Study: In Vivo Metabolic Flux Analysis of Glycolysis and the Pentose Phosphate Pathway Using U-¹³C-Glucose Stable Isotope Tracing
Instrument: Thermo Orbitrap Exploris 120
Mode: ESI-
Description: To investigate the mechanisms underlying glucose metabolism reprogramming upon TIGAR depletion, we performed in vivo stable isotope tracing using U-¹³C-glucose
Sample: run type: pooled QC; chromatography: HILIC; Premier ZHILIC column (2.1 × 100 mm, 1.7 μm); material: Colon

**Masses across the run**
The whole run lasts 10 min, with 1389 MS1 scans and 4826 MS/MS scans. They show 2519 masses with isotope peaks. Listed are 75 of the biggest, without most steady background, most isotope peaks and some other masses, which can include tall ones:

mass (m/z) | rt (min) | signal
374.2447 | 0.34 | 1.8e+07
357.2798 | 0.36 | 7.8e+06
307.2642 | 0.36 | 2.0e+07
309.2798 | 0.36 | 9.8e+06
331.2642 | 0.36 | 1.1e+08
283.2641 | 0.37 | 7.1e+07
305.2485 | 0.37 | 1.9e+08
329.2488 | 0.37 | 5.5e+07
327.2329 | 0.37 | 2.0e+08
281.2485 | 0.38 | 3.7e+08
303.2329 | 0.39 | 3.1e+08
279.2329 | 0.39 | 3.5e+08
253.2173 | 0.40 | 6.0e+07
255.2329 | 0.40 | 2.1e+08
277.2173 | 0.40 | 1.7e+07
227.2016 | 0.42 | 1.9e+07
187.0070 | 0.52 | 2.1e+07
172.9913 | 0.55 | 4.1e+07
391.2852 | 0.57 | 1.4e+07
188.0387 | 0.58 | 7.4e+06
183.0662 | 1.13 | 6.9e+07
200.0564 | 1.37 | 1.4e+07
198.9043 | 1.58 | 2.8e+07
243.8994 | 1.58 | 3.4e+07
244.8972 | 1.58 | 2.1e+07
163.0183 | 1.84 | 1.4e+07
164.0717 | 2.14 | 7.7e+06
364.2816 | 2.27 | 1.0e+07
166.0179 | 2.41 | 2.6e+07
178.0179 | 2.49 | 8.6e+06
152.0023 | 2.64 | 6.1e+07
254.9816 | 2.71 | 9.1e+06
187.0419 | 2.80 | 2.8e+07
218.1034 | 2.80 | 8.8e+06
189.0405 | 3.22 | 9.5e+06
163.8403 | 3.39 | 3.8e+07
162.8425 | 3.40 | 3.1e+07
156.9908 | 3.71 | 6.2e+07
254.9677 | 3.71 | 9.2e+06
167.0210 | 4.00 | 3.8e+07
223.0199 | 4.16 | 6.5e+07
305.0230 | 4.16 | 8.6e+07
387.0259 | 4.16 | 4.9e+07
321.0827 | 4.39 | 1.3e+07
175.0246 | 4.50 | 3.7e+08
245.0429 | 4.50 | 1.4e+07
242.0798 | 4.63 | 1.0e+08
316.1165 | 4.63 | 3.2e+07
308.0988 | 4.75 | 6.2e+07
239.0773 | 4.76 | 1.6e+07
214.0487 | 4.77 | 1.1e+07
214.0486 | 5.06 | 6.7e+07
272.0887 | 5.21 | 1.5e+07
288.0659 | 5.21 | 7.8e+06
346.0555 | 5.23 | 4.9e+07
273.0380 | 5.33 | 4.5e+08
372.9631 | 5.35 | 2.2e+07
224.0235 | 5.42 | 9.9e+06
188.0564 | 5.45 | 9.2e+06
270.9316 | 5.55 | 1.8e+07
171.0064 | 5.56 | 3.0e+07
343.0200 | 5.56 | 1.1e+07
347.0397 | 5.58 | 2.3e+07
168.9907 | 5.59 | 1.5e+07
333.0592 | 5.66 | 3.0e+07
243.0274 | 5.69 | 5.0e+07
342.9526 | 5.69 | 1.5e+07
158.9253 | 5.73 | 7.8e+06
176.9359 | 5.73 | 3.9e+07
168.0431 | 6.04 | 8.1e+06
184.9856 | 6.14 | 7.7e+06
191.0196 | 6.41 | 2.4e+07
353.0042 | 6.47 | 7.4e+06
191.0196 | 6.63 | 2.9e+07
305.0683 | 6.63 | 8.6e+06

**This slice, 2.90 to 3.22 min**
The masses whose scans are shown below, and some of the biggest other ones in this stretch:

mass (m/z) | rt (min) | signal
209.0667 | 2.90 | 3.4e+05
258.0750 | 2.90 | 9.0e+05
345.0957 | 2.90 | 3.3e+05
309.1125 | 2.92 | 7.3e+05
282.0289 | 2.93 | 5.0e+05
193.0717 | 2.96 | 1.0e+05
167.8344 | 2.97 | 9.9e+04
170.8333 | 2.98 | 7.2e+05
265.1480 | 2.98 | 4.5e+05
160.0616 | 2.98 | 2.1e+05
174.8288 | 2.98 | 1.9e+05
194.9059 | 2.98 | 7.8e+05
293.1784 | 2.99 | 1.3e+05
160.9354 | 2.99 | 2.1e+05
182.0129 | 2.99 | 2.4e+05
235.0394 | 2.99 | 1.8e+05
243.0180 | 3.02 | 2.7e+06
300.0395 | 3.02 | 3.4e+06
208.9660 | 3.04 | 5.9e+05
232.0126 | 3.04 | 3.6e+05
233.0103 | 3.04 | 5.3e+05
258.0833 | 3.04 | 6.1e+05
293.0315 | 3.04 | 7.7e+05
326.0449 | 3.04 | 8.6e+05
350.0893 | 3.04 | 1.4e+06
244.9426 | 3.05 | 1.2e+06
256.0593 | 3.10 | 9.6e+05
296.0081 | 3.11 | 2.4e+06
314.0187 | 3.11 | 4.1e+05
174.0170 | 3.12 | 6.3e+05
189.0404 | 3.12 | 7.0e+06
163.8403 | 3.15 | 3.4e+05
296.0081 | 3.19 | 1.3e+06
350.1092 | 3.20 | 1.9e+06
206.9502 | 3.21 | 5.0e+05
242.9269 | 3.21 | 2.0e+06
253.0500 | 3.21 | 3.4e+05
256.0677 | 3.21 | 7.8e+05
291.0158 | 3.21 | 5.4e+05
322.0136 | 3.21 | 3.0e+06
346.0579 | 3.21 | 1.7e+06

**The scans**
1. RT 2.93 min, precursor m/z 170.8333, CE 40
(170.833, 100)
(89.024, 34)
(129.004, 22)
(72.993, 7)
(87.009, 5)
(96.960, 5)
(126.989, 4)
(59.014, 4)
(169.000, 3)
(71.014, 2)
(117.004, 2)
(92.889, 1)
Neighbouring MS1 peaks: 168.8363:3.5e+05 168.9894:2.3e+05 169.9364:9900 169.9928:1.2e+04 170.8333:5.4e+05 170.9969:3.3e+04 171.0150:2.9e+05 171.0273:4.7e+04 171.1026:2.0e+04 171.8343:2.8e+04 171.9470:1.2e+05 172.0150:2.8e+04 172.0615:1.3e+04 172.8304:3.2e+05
No confident match or formula.

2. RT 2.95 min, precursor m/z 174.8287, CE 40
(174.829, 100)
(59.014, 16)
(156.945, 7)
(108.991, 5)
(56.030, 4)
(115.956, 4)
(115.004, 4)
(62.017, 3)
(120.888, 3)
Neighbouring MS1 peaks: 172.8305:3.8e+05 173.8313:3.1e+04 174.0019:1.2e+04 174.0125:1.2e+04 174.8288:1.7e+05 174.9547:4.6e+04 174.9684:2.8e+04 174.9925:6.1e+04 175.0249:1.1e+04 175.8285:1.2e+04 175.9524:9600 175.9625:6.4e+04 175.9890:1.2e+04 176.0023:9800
Not annotated.

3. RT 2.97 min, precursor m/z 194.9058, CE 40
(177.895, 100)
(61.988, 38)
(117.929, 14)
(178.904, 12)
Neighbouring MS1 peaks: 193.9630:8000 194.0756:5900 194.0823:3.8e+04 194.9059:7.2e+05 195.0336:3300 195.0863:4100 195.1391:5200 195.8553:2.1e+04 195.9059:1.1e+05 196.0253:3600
Likely inorganic or metal-containing ion.

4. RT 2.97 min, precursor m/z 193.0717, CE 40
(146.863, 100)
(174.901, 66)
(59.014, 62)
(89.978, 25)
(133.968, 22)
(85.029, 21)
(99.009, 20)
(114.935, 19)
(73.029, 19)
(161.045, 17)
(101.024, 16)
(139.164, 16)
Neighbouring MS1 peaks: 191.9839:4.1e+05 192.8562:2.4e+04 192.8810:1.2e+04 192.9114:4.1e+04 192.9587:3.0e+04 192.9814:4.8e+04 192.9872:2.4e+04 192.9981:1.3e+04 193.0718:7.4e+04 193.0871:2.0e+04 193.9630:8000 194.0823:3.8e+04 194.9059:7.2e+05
Ion C7H13O6-, likely [M-H]- of C7H14O6; structure open. The spectrum may be mixed.

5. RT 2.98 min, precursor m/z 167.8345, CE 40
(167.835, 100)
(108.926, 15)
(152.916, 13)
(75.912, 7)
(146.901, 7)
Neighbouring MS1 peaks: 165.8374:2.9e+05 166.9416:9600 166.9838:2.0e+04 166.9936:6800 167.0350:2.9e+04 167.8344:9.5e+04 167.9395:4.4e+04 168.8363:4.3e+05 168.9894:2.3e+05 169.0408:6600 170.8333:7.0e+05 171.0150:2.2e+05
Likely inorganic or metal-containing ion.

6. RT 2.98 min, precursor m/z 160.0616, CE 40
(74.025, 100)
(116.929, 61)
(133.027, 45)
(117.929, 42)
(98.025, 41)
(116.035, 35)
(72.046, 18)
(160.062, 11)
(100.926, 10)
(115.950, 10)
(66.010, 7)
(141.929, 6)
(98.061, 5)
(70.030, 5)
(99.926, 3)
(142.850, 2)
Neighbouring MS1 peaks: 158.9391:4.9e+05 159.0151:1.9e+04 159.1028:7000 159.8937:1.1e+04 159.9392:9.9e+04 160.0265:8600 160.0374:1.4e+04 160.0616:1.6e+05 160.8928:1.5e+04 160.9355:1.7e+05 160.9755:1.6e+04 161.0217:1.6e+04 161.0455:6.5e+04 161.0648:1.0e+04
[M-H]- of C6H11NO4; a weak lead is N-acetyl-threonine, CC(=O)NC(C(=O)O)C(C)O or something close to it.
Fragment ions: 70.030: C3H4NO- | 72.046: C3H6NO- | 74.025: C2H4NO2- | 98.025: C4H4NO2- | 98.061: C5H8NO- | 116.035: C4H6NO3- | 160.062: C6H10NO4- (precursor)
Chance of each structure for C6H11NO4 [M-H]-: N-acetyl-threonine, CC(=O)NC(C(=O)O)C(C)O (43%) | something else (57%)

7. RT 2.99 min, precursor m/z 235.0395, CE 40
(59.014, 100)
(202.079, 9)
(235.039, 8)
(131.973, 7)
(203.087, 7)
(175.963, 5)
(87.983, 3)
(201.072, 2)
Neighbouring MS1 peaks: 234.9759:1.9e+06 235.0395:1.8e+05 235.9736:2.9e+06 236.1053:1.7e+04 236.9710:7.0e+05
Ion formula probably C7H11N2O5S-. The spectrum may be mixed.
Fragment ions: 59.014: C2H3O2- | 235.039: C7H11N2O5S- (precursor)

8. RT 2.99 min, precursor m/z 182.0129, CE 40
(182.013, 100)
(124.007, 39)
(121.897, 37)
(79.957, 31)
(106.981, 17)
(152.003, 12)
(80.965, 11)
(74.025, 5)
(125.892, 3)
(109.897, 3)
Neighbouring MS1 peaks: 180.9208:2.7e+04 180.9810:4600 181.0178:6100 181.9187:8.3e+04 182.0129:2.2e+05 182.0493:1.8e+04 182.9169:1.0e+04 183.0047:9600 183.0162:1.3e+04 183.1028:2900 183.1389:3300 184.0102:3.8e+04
Likely N-Glycolyltaurine, O=C(CO)NCCS(=O)(=O)O (C4H9NO5S, [M-H]-).
Fragment ions: 74.025: C2H4NO2- | 80.965: HO3S- | 106.981: C2H3O3S- | 124.007: C2H6NO3S- taurine | 152.003: C3H6NO4S- | 182.013: C4H8NO5S- (precursor)
Chance of each structure for C4H9NO5S [M-H]-: N-Glycolyltaurine, O=C(CO)NCCS(=O)(=O)O (84%) | something else (16%)

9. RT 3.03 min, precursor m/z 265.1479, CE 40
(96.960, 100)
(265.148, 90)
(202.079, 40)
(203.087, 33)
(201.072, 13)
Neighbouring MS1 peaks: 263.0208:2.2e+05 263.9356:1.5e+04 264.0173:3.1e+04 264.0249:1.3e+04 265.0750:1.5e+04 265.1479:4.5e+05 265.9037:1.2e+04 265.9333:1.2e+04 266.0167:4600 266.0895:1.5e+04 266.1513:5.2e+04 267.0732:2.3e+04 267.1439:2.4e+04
Likely Dodecyl sulfate, CCCCCCCCCCCCOS(=O)(=O)O or a close isomer (C12H26O4S, [M-H]-).
Fragment ions: 96.960: HO4S- | 265.148: C12H25O4S- (precursor)

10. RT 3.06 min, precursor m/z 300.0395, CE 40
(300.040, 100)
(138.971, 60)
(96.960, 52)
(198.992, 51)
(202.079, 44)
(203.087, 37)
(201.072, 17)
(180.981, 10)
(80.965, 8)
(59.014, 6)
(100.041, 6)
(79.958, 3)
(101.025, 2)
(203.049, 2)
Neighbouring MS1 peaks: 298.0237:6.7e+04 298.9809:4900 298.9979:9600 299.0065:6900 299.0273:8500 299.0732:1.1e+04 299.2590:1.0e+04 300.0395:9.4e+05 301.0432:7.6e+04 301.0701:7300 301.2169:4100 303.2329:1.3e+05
Tentatively N-Acetylglucosamine 6-sulfate, CC(=O)NC1C(O)OC(COS(=O)(=O)O)C(O)C1O (C8H15NO9S, [M-H]-).
Fragment ions: 59.014: C2H3O2- | 80.965: HO3S- | 96.960: HO4S- | 100.041: C4H6NO2- | 138.971: C2H3O5S- | 180.981: C4H5O6S- | 198.992: C4H7O7S- | 300.040: C8H14NO9S- (precursor)
Chance of each structure for C8H15NO9S [M-H]-: N-Acetylglucosamine 6-sulfate, CC(=O)NC1C(O)OC(COS(=O)(=O)O)C(O)C1O (51%) | CC(=O)NC1C(O)OC(CO)C(OS(=O)(=O)O)C1O (18%) | N-acetyl-d-galactosamine 4-sulfate, CC(=O)NC(C=O)C(O)C(OS(=O)(=O)O)C(O)CO (5%) | N-Acetylgalactosamine 6-sulfate, CC(=O)NC(C=O)C(O)C(O)C(O)COS(=O)(=O)O (4%) | something else (22%)

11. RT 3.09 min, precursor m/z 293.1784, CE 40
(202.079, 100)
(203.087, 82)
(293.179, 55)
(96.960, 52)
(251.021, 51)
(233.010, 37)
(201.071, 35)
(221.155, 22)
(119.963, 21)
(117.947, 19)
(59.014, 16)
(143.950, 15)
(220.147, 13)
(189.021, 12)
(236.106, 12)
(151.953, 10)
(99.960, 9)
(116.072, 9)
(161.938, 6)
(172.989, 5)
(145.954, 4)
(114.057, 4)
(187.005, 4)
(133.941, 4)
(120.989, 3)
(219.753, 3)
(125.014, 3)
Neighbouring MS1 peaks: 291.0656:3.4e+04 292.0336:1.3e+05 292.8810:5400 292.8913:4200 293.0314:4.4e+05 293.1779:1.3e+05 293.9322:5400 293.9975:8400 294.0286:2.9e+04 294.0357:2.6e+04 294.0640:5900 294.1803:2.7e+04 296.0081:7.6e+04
Reads as copper adduct ion (CuC14H32NO-). The spectrum may be mixed.

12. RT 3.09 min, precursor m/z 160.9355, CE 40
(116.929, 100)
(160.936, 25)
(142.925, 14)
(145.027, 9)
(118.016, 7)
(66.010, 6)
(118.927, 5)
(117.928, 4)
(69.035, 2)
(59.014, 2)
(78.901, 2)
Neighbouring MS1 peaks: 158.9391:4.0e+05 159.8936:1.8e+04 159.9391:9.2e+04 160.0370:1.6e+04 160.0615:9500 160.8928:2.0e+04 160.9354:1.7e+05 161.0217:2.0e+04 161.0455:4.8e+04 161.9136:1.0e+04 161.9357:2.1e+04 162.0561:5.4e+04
Likely inorganic or metal-containing ion.

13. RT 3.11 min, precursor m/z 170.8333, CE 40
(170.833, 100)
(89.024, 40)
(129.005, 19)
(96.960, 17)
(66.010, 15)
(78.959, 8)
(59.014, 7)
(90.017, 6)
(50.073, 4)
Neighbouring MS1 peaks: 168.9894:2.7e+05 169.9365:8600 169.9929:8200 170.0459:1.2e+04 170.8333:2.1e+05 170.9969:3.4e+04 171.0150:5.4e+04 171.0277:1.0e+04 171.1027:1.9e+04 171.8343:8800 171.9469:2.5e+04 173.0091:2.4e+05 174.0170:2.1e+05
Unknown.

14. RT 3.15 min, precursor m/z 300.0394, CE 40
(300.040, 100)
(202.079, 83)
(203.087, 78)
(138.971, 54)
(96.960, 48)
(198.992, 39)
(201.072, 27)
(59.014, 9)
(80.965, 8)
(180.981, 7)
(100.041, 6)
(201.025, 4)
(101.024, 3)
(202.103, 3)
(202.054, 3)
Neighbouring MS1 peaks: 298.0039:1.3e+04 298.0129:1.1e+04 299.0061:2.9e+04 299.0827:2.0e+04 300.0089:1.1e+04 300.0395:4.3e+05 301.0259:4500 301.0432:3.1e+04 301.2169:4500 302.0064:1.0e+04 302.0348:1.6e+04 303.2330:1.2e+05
Ion formula C8H14NO9S-; adduct and structure open.

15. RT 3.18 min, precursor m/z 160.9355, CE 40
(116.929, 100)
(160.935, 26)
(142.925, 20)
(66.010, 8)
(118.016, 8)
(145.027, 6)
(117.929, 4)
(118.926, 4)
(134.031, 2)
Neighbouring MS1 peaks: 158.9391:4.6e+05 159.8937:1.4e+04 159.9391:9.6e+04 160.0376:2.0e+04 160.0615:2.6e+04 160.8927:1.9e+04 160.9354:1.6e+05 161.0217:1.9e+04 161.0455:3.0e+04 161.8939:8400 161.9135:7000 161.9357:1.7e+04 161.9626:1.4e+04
Likely inorganic or metal-containing ion.

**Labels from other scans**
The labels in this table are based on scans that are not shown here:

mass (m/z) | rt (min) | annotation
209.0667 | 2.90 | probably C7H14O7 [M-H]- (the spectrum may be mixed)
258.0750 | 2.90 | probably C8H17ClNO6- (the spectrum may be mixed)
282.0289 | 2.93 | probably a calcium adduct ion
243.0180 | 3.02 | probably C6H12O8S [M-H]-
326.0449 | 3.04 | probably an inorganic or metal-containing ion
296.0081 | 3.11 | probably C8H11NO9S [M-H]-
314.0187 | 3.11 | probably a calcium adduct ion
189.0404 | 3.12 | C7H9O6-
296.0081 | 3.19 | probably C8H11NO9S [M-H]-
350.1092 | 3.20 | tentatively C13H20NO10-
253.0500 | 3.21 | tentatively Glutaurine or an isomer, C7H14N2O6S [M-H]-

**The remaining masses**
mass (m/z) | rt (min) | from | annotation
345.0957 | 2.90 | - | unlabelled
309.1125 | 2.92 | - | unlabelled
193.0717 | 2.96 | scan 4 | probably C7H14O6 [M-H]- (the spectrum may be mixed)
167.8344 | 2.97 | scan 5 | probably an inorganic or metal-containing ion
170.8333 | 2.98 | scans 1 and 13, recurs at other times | unlabelled (perhaps background, or a peak's tail)
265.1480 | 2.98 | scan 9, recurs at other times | likely Dodecyl sulfate or an isomer, C12H26O4S [M-H]-, usually a lab contaminant (perhaps background, or a peak's tail)
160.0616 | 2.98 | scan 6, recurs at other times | tentatively N-acetyl-threonine or an isomer, C6H11NO4 [M-H]- (perhaps background, or a peak's tail)
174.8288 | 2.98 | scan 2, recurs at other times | unlabelled (perhaps background, or a peak's tail)
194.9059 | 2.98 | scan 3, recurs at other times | probably an inorganic or metal-containing ion (perhaps background, or a peak's tail)
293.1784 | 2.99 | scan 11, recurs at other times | probably a copper adduct ion (perhaps background, or a peak's tail)
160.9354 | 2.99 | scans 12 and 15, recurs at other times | probably an inorganic or metal-containing ion (perhaps background, or a peak's tail)
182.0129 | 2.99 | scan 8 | likely N-Glycolyltaurine, C4H9NO5S [M-H]-
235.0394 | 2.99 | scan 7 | tentatively C7H11N2O5S- (the spectrum may be mixed)
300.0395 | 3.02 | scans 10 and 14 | tentatively N-Acetylglucosamine 6-sulfate, C8H15NO9S [M-H]-
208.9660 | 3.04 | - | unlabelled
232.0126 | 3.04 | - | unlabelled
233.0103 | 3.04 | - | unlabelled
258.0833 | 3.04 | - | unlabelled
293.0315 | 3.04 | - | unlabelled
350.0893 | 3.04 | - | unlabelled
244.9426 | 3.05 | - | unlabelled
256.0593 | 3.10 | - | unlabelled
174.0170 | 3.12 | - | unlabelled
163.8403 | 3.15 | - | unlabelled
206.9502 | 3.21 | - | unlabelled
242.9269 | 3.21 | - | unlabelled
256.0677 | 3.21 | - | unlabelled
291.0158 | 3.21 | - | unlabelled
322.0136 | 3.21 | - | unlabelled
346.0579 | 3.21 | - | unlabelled